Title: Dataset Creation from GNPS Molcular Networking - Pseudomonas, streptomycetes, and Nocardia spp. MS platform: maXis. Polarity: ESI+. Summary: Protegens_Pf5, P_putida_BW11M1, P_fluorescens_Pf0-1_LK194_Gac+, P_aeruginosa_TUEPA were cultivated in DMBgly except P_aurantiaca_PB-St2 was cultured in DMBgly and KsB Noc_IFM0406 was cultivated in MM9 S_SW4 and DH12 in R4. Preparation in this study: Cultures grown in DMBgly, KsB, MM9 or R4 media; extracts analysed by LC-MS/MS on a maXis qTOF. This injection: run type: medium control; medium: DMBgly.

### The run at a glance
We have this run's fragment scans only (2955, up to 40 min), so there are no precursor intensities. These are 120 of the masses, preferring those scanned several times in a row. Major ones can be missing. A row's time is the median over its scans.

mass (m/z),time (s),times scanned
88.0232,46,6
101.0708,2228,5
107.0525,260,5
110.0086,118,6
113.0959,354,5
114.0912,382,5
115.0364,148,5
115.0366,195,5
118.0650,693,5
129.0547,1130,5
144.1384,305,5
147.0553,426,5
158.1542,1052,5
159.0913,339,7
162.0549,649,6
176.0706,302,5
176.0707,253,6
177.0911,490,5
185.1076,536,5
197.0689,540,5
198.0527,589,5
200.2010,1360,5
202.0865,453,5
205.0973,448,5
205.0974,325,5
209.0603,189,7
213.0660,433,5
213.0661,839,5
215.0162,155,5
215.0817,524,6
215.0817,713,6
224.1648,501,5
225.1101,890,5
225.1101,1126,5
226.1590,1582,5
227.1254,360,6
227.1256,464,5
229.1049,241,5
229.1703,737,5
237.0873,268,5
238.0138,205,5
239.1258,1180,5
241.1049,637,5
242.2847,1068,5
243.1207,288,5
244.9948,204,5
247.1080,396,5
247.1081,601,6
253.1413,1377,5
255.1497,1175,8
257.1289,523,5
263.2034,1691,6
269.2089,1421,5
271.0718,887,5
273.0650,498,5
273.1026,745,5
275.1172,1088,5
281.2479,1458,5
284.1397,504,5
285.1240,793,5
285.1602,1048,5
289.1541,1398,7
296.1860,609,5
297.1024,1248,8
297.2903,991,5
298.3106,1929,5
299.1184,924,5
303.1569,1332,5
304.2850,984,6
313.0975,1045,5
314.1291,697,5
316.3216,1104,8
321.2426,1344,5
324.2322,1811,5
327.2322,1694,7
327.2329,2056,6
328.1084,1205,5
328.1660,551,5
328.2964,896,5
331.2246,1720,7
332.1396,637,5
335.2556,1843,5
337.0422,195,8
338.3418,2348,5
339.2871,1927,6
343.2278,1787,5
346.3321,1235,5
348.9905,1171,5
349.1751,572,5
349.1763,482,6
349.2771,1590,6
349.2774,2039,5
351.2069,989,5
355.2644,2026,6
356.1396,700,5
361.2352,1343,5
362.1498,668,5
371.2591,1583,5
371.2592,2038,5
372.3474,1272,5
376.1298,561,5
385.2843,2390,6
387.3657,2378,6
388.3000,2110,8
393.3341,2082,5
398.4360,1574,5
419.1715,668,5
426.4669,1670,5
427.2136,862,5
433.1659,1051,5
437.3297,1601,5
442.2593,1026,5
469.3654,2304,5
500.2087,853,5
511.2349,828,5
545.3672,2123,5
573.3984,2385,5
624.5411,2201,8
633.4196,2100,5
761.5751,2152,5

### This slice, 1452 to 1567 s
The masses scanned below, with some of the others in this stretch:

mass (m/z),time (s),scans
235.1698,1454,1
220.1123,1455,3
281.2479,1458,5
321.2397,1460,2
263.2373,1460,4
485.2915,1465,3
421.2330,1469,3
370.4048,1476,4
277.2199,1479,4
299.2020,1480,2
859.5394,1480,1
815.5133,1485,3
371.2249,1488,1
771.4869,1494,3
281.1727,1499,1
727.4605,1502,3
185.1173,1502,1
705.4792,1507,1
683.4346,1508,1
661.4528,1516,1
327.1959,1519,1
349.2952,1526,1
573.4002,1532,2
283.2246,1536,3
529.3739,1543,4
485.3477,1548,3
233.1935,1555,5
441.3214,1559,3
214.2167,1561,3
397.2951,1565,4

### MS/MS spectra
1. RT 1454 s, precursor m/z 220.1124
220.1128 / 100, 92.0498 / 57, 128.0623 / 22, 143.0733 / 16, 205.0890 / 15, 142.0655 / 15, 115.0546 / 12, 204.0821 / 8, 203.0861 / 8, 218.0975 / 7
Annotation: Composition C16H14N+; not identified further.
Annotated peaks: 92.0498 C6H6N+ (C10H8 lost) | 115.0546 C9H7+ (C7H7N lost) | 128.0623 C10H8+• | 142.0655 C10H8N+ (C6H6 lost) | 143.0733 C10H9N+• | 203.0861 C16H11+ (NH3 lost) | 204.0821 C15H10N+ (CH4 lost) | 205.0890 C15H11N+• | 220.1128 C16H14N+ (precursor)

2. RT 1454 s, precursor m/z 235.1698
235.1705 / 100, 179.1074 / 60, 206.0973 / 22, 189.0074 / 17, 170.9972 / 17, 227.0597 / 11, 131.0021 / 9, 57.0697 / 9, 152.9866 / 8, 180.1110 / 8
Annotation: Likely formula C15H22O2 ([M+H]+, ion C15H23O2+).

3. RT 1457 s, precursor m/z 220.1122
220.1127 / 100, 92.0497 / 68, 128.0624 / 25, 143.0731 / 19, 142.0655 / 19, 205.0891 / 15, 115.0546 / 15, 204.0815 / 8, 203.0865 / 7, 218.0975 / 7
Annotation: Composition C16H14N+; not identified further.
Annotated peaks: 92.0497 C6H6N+ (C10H8 lost) | 115.0546 C9H7+ (C7H7N lost) | 128.0624 C10H8+• | 142.0655 C10H8N+ (C6H6 lost) | 143.0731 C10H9N+• | 203.0865 C16H11+ (NH3 lost) | 204.0815 C15H10N+ (CH4 lost) | 205.0891 C15H11N+• | 220.1127 C16H14N+ (precursor)

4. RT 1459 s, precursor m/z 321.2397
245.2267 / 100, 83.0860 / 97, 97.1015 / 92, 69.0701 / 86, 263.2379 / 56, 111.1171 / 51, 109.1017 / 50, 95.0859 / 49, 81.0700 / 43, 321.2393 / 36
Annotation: Ranked ion formulas (unconfirmed): C18H34NaO3+, score 0.15. Low-mass fragments fit 111.1171 C8H15+, 109.1017 C8H13+, 97.1015 C7H13+, 95.0859 C7H11+, 83.0860 C6H11+, 81.0700 C6H9+, 69.0701 C5H9+.

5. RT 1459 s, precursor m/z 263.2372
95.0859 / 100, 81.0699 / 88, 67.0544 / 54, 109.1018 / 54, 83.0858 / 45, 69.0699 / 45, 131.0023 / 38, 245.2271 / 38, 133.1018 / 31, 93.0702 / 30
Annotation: Composition C18H31O+; not identified further.
Annotated peaks: 67.0544 C5H7+ (C13H24O lost) | 69.0699 C5H9+ (C13H22O lost) | 81.0699 C6H9+ (C12H22O lost) | 83.0858 C6H11+ (C12H20O lost) | 93.0702 C7H9+ (C11H22O lost) | 95.0859 C7H11+ (C11H20O lost) | 109.1018 C8H13+ (C10H18O lost) | 133.1018 C10H13+ (C8H18O lost) | 245.2271 C18H29+ (H2O lost)

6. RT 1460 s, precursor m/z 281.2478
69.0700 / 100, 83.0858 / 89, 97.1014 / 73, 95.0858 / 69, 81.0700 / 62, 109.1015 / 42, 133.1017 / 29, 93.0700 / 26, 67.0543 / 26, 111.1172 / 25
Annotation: Composition C18H33O2+; not identified further.
Annotated peaks: 67.0543 C5H7+ | 69.0700 C5H9+ | 81.0700 C6H9+ | 83.0858 C6H11+ (C12H22O2 lost) | 93.0700 C7H9+ (C11H24O2 lost) | 95.0858 C7H11+ (C11H22O2 lost) | 97.1014 C7H13+ (C11H20O2 lost) | 109.1015 C8H13+ (C10H20O2 lost) | 111.1172 C8H15+ (C10H18O2 lost) | 133.1017 C10H13+

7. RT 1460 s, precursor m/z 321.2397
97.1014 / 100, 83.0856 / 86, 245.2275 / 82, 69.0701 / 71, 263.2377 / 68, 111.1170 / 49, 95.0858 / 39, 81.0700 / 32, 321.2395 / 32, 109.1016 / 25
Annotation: Ranked ion formulas (unconfirmed): C18H34NaO3+, score 0.10. Low-mass fragments fit 111.1170 C8H15+, 109.1016 C8H13+, 97.1014 C7H13+, 95.0858 C7H11+, 83.0856 C6H11+, 81.0700 C6H9+, 69.0701 C5H9+.

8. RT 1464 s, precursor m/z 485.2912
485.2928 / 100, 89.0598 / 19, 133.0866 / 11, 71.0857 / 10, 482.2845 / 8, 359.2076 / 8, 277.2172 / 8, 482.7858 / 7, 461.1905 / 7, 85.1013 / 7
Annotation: Low-mass fragments fit 133.0866 C6H13O3+, 89.0598 C4H9O2+, 85.1013 C6H13+, 71.0857 C5H11+. Possible markers: 133.0866 (polyethylene glycol unit), 89.0598 (polyethylene glycol unit).

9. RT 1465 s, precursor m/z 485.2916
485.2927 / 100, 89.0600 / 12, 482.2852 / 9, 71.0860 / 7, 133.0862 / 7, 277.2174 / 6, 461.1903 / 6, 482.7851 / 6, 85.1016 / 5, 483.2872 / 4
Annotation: Low-mass fragments fit 133.0862 C6H13O3+, 89.0600 C4H9O2+, 85.1016 C6H13+, 71.0860 C5H11+. Possible markers: 133.0862 (polyethylene glycol unit), 89.0600 (polyethylene glycol unit).

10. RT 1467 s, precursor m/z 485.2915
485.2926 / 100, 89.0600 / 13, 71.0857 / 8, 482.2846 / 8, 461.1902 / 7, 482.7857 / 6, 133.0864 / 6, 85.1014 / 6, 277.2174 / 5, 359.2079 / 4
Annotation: Low-mass fragments fit 133.0864 C6H13O3+, 89.0600 C4H9O2+, 85.1014 C6H13+, 71.0857 C5H11+. Possible markers: 133.0864 (polyethylene glycol unit), 89.0600 (polyethylene glycol unit).

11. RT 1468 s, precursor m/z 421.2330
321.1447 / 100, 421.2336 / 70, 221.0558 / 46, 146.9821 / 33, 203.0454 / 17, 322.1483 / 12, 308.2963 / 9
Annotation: Likely formula C18H39O7P ([M+Na]+, ion C18H39NaO7P+).
Possible structures for C18H39O7P [M+Na]+ (probability): 17% Tri(butoxyethyl)phosphate, CCCCOCCOP(=O)(OCCOCCCC)OCCOCCCC | 83% none of these
Annotated peaks: 146.9821 C2H5NaO4P+ | 203.0454 C6H13NaO4P+ | 221.0558 C6H15NaO5P+ | 321.1447 C12H27NaO6P+ (C6H12O lost) | 421.2336 C18H39NaO7P+ (precursor)

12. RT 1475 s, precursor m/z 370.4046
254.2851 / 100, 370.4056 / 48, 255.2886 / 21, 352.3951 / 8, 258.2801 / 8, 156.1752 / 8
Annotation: Likely formula C24H51NO ([M+H]+, ion C24H52NO+). Class: Organonitrogen compounds.
Possible structures for C24H51NO [M+H]+ (probability): 16% N,N-dioctyloctan-1-amine oxide, CCCCCCCC[N+]([O-])(CCCCCCCC)CCCCCCCC (in silico) | 84% none of these
Annotated peaks: 156.1752 C10H22N+ | 254.2851 C17H36N+ (C7H16O lost) | 258.2801 C16H36NO+ (C8H16 lost) | 352.3951 C24H50N+ (H2O lost) | 370.4056 C24H52NO+ (precursor)

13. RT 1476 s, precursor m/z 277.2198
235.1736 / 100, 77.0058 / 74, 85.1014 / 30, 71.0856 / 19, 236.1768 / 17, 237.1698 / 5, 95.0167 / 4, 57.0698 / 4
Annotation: Likely formula C15H32O2S ([M+H]+, ion C15H33O2S+).
Possible structures for C15H32O2S [M+H]+ (probability): 10% 1-propan-2-ylsulfonyldodecane, CCCCCCCCCCCCS(=O)(=O)C(C)C | 4% CCCCCCCCCCS(=O)CCOC(C)C (in silico) | 86% none of these
Annotated peaks: 57.0698 C4H9+ | 71.0856 C5H11+ | 77.0058 C2H5OS+ | 85.1014 C6H13+ (C9H20O2S lost) | 95.0167 C2H7O2S+ (C13H26 lost) | 235.1736 C12H27O2S+ (C3H6 lost)

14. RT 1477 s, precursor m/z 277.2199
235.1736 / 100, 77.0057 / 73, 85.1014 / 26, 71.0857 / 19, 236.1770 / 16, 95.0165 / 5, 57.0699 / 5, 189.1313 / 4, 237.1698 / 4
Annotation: Likely formula C15H32O2S ([M+H]+, ion C15H33O2S+).
Possible structures for C15H32O2S [M+H]+ (probability): 10% 1-propan-2-ylsulfonyldodecane, CCCCCCCCCCCCS(=O)(=O)C(C)C | 4% CCCCCCCCCCS(=O)CCOC(C)C (in silico) | 86% none of these
Annotated peaks: 57.0699 C4H9+ | 71.0857 C5H11+ | 77.0057 C2H5OS+ | 85.1014 C6H13+ (C9H20O2S lost) | 95.0165 C2H7O2S+ (C13H26 lost) | 189.1313 C10H21OS+ (C5H12O lost) | 235.1736 C12H27O2S+ (C3H6 lost)

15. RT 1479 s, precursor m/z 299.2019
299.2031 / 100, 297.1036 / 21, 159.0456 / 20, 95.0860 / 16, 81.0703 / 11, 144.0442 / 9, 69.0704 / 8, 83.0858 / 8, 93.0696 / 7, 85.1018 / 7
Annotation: Appears at about the same time as scan 13, and together they fit one molecule, C15H32O2S, as [M+H]+ there and [M+Na]+ here. So this ion is probably C15H32NaO2S+.
Annotated peaks: 69.0704 C5H9+ | 81.0703 C6H9+ | 83.0858 C6H11+ | 85.1018 C6H13+ | 93.0696 C7H9+ | 95.0860 C7H11+ | 159.0456 C5H12NaO2S+ (C10H20 lost) | 299.2031 C15H32NaO2S+ (precursor)

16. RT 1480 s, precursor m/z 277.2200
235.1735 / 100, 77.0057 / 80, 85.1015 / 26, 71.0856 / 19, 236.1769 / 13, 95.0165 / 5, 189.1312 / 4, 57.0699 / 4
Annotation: Likely formula C15H32O2S ([M+H]+, ion C15H33O2S+).
Possible structures for C15H32O2S [M+H]+ (probability): 10% 1-propan-2-ylsulfonyldodecane, CCCCCCCCCCCCS(=O)(=O)C(C)C | 4% CCCCCCCCCCS(=O)CCOC(C)C (in silico) | 86% none of these
Annotated peaks: 57.0699 C4H9+ | 71.0856 C5H11+ | 77.0057 C2H5OS+ | 85.1015 C6H13+ (C9H20O2S lost) | 95.0165 C2H7O2S+ (C13H26 lost) | 189.1312 C10H21OS+ (C5H12O lost) | 235.1735 C12H27O2S+ (C3H6 lost)

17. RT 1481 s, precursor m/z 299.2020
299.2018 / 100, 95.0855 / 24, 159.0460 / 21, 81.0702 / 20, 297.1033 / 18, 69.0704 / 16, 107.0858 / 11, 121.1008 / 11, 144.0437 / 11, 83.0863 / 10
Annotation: Comes out with scan 13, and together they fit one molecule, C15H32O2S, as [M+H]+ there and [M+Na]+ here. So this ion is probably C15H32NaO2S+.
Annotated peaks: 69.0704 C5H9+ | 81.0702 C6H9+ | 83.0863 C6H11+ | 95.0855 C7H11+ | 107.0858 C8H11+ | 121.1008 C9H13+ | 159.0460 C5H12NaO2S+ (C10H20 lost) | 299.2018 C15H32NaO2S+ (precursor)

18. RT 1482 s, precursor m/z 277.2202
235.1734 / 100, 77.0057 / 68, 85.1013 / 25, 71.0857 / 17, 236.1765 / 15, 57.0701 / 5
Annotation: Likely formula C15H32O2S ([M+H]+, ion C15H33O2S+).
Possible structures for C15H32O2S [M+H]+ (probability): 10% 1-propan-2-ylsulfonyldodecane, CCCCCCCCCCCCS(=O)(=O)C(C)C | 4% CCCCCCCCCCS(=O)CCOC(C)C (in silico) | 86% none of these
Annotated peaks: 57.0701 C4H9+ | 71.0857 C5H11+ | 77.0057 C2H5OS+ | 85.1013 C6H13+ (C9H20O2S lost) | 235.1734 C12H27O2S+ (C3H6 lost)

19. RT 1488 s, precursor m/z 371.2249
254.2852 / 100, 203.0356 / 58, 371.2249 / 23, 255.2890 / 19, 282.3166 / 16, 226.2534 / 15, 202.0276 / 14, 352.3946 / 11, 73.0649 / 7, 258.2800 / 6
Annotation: Low-mass fragments fit 73.0649 C4H9O+.

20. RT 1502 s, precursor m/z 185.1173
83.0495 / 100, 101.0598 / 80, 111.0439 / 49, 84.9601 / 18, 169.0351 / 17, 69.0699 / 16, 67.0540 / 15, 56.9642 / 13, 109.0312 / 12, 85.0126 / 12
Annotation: Composition C10H17O3+; not identified further.
Annotated peaks: 67.0540 C5H7+ (C5H10O3 lost) | 69.0699 C5H9+ (C5H8O3 lost) | 83.0495 C5H7O+ (C5H10O2 lost) | 101.0598 C5H9O2+ (C5H8O lost) | 111.0439 C6H7O2+ (C4H10O lost)

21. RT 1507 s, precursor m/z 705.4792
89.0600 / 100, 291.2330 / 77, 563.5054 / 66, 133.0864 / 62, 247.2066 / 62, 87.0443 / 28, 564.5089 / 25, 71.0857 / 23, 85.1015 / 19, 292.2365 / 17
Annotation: Tentatively CCCCCCCCCc1ccc(OCCOCCOCCOCCOCCOCCOCCOCCOCCOCCOCCO)cc1 or a related isomer (C37H68O12, [M+H]+).
Possible structures for C37H68O12 [M+H]+ (probability): 38% CCCCCCCCCc1ccc(OCCOCCOCCOCCOCCOCCOCCOCCOCCOCCOCCO)cc1 | 4% CCCCCCC(C)(C)c1ccc(OCCOCCOCCOCCOCCOCCOCCOCCOCCOCCOCCO)cc1 | 3% CCC(C)CCC(CC)c1ccc(OCCOCCOCCOCCOCCOCCOCCOCCOCCOCCOCCO)cc1 | 55% none of these
Annotated peaks: 71.0857 C5H11+ | 85.1015 C6H13+ | 87.0443 C4H7O2+ | 89.0600 C4H9O2+ | 133.0864 C6H13O3+ | 247.2066 C17H27O+ | 291.2330 C19H31O2+

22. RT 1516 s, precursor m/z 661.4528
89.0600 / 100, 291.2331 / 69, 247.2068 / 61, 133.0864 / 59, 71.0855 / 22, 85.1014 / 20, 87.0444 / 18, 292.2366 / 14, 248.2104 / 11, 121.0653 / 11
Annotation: Tentatively CCCCCCCCCc1ccc(OCCOCCOCCOCCOCCOCCOCCOCCOCCOCCO)cc1 or a related isomer (C35H64O11, [M+H]+).
Possible structures for C35H64O11 [M+H]+ (probability): 24% CCCCCCCCCc1ccc(OCCOCCOCCOCCOCCOCCOCCOCCOCCOCCO)cc1 | 6% CCCCCCCCCc1ccccc1OCCOCCOCCOCCOCCOCCOCCOCCOCCOCCO | 4% CCCCCCC(C)(C)c1ccc(OCCOCCOCCOCCOCCOCCOCCOCCOCCOCCO)cc1 | 66% none of these
Annotated peaks: 71.0855 C5H11+ | 85.1014 C6H13+ | 87.0444 C4H7O2+ | 89.0600 C4H9O2+ | 121.0653 C8H9O+ | 133.0864 C6H13O3+ | 247.2068 C17H27O+ | 291.2331 C19H31O2+

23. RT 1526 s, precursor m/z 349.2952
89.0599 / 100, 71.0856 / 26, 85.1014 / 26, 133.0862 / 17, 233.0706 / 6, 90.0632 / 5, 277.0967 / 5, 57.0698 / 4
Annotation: Likely formula C19H40O5 ([M+H]+, ion C19H41O5+).
Annotated peaks: 57.0698 C4H9+ | 71.0856 C5H11+ | 85.1014 C6H13+

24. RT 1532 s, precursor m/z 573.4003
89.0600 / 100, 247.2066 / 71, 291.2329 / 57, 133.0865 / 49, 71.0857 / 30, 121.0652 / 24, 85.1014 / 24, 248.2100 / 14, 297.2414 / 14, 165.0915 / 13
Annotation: Tentatively CCCCCCCCCc1ccc(OCCOCCOCCOCCOCCOCCOCCOCCO)cc1 or a related isomer (C31H56O9, [M+H]+).
Possible structures for C31H56O9 [M+H]+ (probability): 25% CCCCCCCCCc1ccc(OCCOCCOCCOCCOCCOCCOCCOCCO)cc1 | 6% CCCCCCC(C)(C)c1ccc(OCCOCCOCCOCCOCCOCCOCCOCCO)cc1 | 3% CCC(C)CCC(CC)c1ccc(OCCOCCOCCOCCOCCOCCOCCOCCO)cc1 | 66% none of these
Annotated peaks: 71.0857 C5H11+ | 85.1014 C6H13+ | 121.0652 C8H9O+ | 165.0915 C10H13O2+ | 247.2066 C17H27O+ | 291.2329 C19H31O2+

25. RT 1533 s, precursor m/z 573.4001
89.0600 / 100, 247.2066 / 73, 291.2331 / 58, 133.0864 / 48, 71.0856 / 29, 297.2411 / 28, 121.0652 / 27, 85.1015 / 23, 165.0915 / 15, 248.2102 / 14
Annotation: Tentatively CCCCCCCCCc1ccc(OCCOCCOCCOCCOCCOCCOCCOCCO)cc1 or a related isomer (C31H56O9, [M+H]+).
Possible structures for C31H56O9 [M+H]+ (probability): 25% CCCCCCCCCc1ccc(OCCOCCOCCOCCOCCOCCOCCOCCO)cc1 | 6% CCCCCCC(C)(C)c1ccc(OCCOCCOCCOCCOCCOCCOCCOCCO)cc1 | 3% CCC(C)CCC(CC)c1ccc(OCCOCCOCCOCCOCCOCCOCCOCCO)cc1 | 66% none of these
Annotated peaks: 71.0856 C5H11+ | 85.1015 C6H13+ | 121.0652 C8H9O+ | 165.0915 C10H13O2+ | 247.2066 C17H27O+ | 291.2331 C19H31O2+

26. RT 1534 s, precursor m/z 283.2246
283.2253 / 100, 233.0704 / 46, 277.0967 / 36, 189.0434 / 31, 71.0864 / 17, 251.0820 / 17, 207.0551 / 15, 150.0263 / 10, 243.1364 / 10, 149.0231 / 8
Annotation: Low-mass fragments fit 71.0864 C5H11+.

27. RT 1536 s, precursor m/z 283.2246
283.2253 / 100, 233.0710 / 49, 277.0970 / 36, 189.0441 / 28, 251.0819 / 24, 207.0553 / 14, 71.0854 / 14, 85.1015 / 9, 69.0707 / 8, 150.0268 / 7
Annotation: Low-mass fragments fit 85.1015 C6H13+, 71.0854 C5H11+, 69.0707 C5H9+.

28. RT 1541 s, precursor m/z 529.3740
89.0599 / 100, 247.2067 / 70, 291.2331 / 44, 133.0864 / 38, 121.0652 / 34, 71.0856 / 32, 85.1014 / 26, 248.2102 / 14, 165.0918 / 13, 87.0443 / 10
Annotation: Likely formula C29H52O8 ([M+H]+, ion C29H53O8+).
Possible structures for C29H52O8 [M+H]+ (probability): 22% CCCCCCCCCc1ccc(OCCOCCOCCOCCOCCOCCOCCO)cc1 | 15% CCCCCCC(C)(C)c1ccc(OCCOCCOCCOCCOCCOCCOCCO)cc1 | 63% none of these
Annotated peaks: 71.0856 C5H11+ | 85.1014 C6H13+ | 87.0443 C4H7O2+ | 121.0652 C8H9O+ | 165.0918 C10H13O2+ | 247.2067 C17H27O+ | 291.2331 C19H31O2+

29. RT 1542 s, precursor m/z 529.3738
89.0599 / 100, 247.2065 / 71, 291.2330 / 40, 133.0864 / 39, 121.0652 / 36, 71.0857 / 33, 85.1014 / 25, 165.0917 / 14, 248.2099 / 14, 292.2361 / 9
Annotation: Likely formula C29H52O8 ([M+H]+, ion C29H53O8+).
Possible structures for C29H52O8 [M+H]+ (probability): 22% CCCCCCCCCc1ccc(OCCOCCOCCOCCOCCOCCOCCO)cc1 | 15% CCCCCCC(C)(C)c1ccc(OCCOCCOCCOCCOCCOCCOCCO)cc1 | 63% none of these
Annotated peaks: 71.0857 C5H11+ | 85.1014 C6H13+ | 121.0652 C8H9O+ | 165.0917 C10H13O2+ | 247.2065 C17H27O+ | 291.2330 C19H31O2+

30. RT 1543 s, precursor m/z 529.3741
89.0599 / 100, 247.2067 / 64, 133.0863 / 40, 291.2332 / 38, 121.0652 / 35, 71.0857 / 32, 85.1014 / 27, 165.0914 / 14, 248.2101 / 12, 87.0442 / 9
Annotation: Likely formula C29H52O8 ([M+H]+, ion C29H53O8+).
Possible structures for C29H52O8 [M+H]+ (probability): 22% CCCCCCCCCc1ccc(OCCOCCOCCOCCOCCOCCOCCO)cc1 | 15% CCCCCCC(C)(C)c1ccc(OCCOCCOCCOCCOCCOCCOCCO)cc1 | 63% none of these
Annotated peaks: 71.0857 C5H11+ | 85.1014 C6H13+ | 87.0442 C4H7O2+ | 121.0652 C8H9O+ | 165.0914 C10H13O2+ | 247.2067 C17H27O+ | 291.2332 C19H31O2+

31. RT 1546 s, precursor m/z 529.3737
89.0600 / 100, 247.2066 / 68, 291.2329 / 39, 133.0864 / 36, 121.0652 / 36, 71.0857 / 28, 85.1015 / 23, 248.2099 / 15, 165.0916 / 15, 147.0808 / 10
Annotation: Likely formula C29H52O8 ([M+H]+, ion C29H53O8+).
Possible structures for C29H52O8 [M+H]+ (probability): 22% CCCCCCCCCc1ccc(OCCOCCOCCOCCOCCOCCOCCO)cc1 | 15% CCCCCCC(C)(C)c1ccc(OCCOCCOCCOCCOCCOCCOCCO)cc1 | 63% none of these
Annotated peaks: 71.0857 C5H11+ | 85.1015 C6H13+ | 121.0652 C8H9O+ | 147.0808 C10H11O+ | 165.0916 C10H13O2+ | 247.2066 C17H27O+ | 291.2329 C19H31O2+

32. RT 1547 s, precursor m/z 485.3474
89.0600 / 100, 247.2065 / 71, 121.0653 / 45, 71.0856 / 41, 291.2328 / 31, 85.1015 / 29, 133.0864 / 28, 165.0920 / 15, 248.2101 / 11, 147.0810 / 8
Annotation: Tentatively CCCCCCCCCc1ccc(OCCOCCOCCOCCOCCOCCO)cc1 or a related isomer (C27H48O7, [M+H]+). Class: Phenol ethers.
Possible structures for C27H48O7 [M+H]+ (probability): 32% CCCCCCCCCc1ccc(OCCOCCOCCOCCOCCOCCO)cc1 | 12% CCCCCCC(C)(C)c1ccc(OCCOCCOCCOCCOCCOCCO)cc1 | 4% CCC(C)CCC(CC)c1ccc(OCCOCCOCCOCCOCCOCCO)cc1 | 52% none of these
Annotated peaks: 71.0856 C5H11+ | 85.1015 C6H13+ | 121.0653 C8H9O+ | 147.0810 C10H11O+ | 165.0920 C10H13O2+ | 247.2065 C17H27O+ | 291.2328 C19H31O2+ (C8H18O5 lost)

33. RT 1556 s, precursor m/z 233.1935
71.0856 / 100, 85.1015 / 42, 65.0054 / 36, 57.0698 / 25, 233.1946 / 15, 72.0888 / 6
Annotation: Likely formula C13H28OS ([M+H]+, ion C13H29OS+).
Possible structures for C13H28OS [M+H]+ (probability): 47% 1-methylsulfinyldodecane, CCCCCCCCCCCCS(C)=O | 53% none of these
Annotated peaks: 57.0698 C4H9+ (C9H20OS lost) | 65.0054 CH5OS+ (C12H24 lost) | 71.0856 C5H11+ (C8H18OS lost) | 85.1015 C6H13+ (C7H16OS lost) | 233.1946 C13H29OS+ (precursor)

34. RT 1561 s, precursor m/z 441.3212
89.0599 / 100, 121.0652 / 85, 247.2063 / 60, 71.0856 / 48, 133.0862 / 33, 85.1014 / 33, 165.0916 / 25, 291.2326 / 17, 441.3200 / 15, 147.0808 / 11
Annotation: Tentatively CCCCCCCCCc1ccc(OCCOCCOCCOCCOCCO)cc1 or a related isomer (C25H44O6, [M+H]+). This scan alone may not settle the call.
Possible structures for C25H44O6 [M+H]+ (probability): 22% CCCCCCCCCc1ccc(OCCOCCOCCOCCOCCO)cc1 | 11% CCCCCCC(C)(C)c1ccc(OCCOCCOCCOCCOCCO)cc1 | 67% none of these
Annotated peaks: 71.0856 C5H11+ | 85.1014 C6H13+ | 121.0652 C8H9O+ | 147.0808 C10H11O+ | 165.0916 C10H13O2+ | 247.2063 C17H27O+ (C8H18O5 lost) | 291.2326 C19H31O2+ (C6H14O4 lost) | 441.3200 C25H45O6+ (precursor)

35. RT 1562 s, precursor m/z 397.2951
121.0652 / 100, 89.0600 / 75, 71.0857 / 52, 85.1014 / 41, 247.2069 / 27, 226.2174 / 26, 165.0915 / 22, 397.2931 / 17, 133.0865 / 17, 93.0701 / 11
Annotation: Likely formula C23H40O5 ([M+H]+, ion C23H41O5+).
Possible structures for C23H40O5 [M+H]+ (probability): 49% nonoxynol 4, CCCCCCCCCc1ccc(OCCOCCOCCOCCO)cc1 | 5% CCCCCCC(C)(C)c1ccc(OCCOCCOCCOCCO)cc1 | 46% none of these
Annotated peaks: 71.0857 C5H11+ | 85.1014 C6H13+ | 93.0701 C7H9+ | 121.0652 C8H9O+ | 165.0915 C10H13O2+ | 247.2069 C17H27O+ (C6H14O4 lost) | 397.2931 C23H41O5+ (precursor)

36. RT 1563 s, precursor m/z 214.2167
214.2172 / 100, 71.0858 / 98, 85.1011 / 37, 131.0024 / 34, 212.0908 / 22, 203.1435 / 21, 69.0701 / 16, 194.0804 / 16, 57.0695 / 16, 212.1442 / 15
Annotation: Likely formula C13H27NO ([M+H]+, ion C13H28NO+).
Annotated peaks: 57.0695 C4H9+ (C9H19NO lost) | 69.0701 C5H9+ (C8H19NO lost) | 71.0858 C5H11+ (C8H17NO lost) | 85.1011 C6H13+ (C7H15NO lost) | 214.2172 C13H28NO+ (precursor)

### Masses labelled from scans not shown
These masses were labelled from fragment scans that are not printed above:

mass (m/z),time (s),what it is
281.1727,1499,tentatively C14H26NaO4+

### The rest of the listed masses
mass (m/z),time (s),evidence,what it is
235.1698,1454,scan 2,probably C15H22O2 [M+H]+
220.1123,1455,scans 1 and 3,C16H14N+
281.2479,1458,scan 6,C18H33O2+
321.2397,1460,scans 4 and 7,unlabelled
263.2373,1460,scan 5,C18H31O+
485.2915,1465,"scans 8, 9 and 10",unlabelled
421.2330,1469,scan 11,probably C18H39O7P [M+Na]+
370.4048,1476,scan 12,probably C24H51NO [M+H]+
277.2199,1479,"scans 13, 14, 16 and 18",probably C15H32O2S [M+H]+
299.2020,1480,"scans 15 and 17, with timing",probably [M+Na]+ of the molecule that gives 277.2199 (C15H32O2S)
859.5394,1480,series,"likely an ethoxylated polymer, one of a series 44.026 Da apart in neutral mass"
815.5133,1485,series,"likely an ethoxylated polymer, one of a series 44.026 Da apart in neutral mass"
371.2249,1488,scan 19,unlabelled
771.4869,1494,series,"likely an ethoxylated polymer, one of a series 44.026 Da apart in neutral mass"
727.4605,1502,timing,"probably [M+Na]+ of the molecule that gives 705.4792 (C37H68O12), usually a lab contaminant"
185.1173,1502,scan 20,C10H17O3+
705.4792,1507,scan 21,"tentatively CCCCCCCCCc1ccc(OCCOCCOCCOCCOCCOCCOCCOCCOCCOCCOCCO)cc1 or an isomer, C37H68O12 [M+H]+, usually a lab contaminant"
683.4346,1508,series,"likely an ethoxylated polymer, one of a series 44.026 Da apart in neutral mass"
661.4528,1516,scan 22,"tentatively CCCCCCCCCc1ccc(OCCOCCOCCOCCOCCOCCOCCOCCOCCOCCO)cc1 or an isomer, C35H64O11 [M+H]+, usually a lab contaminant"
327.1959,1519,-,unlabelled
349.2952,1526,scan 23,probably C19H40O5 [M+H]+
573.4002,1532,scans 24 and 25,"tentatively CCCCCCCCCc1ccc(OCCOCCOCCOCCOCCOCCOCCOCCO)cc1 or an isomer, C31H56O9 [M+H]+, usually a lab contaminant"
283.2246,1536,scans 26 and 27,unlabelled
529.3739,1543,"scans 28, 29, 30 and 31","probably C29H52O8 [M+H]+, in a PEG-type series, so probably a contaminant"
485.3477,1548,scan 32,"tentatively CCCCCCCCCc1ccc(OCCOCCOCCOCCOCCOCCO)cc1 or an isomer, C27H48O7 [M+H]+, usually a lab contaminant"
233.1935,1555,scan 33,probably C13H28OS [M+H]+
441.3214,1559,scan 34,"tentatively CCCCCCCCCc1ccc(OCCOCCOCCOCCOCCO)cc1 or an isomer, C25H44O6 [M+H]+, usually a lab contaminant"
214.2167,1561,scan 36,probably C13H27NO [M+H]+
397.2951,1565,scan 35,"probably C23H40O5 [M+H]+, in a PEG-type series, so probably a contaminant"

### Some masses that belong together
- At 1479 s, 2 masses probably come from one molecule, C15H32O2S: 277.2199 [M+H]+ and 299.2020 [M+Na]+.
- At 1507 s, 2 masses probably come from one molecule, tentatively CCCCCCCCCc1ccc(OCCOCCOCCOCCOCCOCCOCCOCCOCCOCCOCCO)cc1 or an isomer (C37H68O12), usually a lab contaminant: 705.4792 [M+H]+ and 727.4605 [M+Na]+.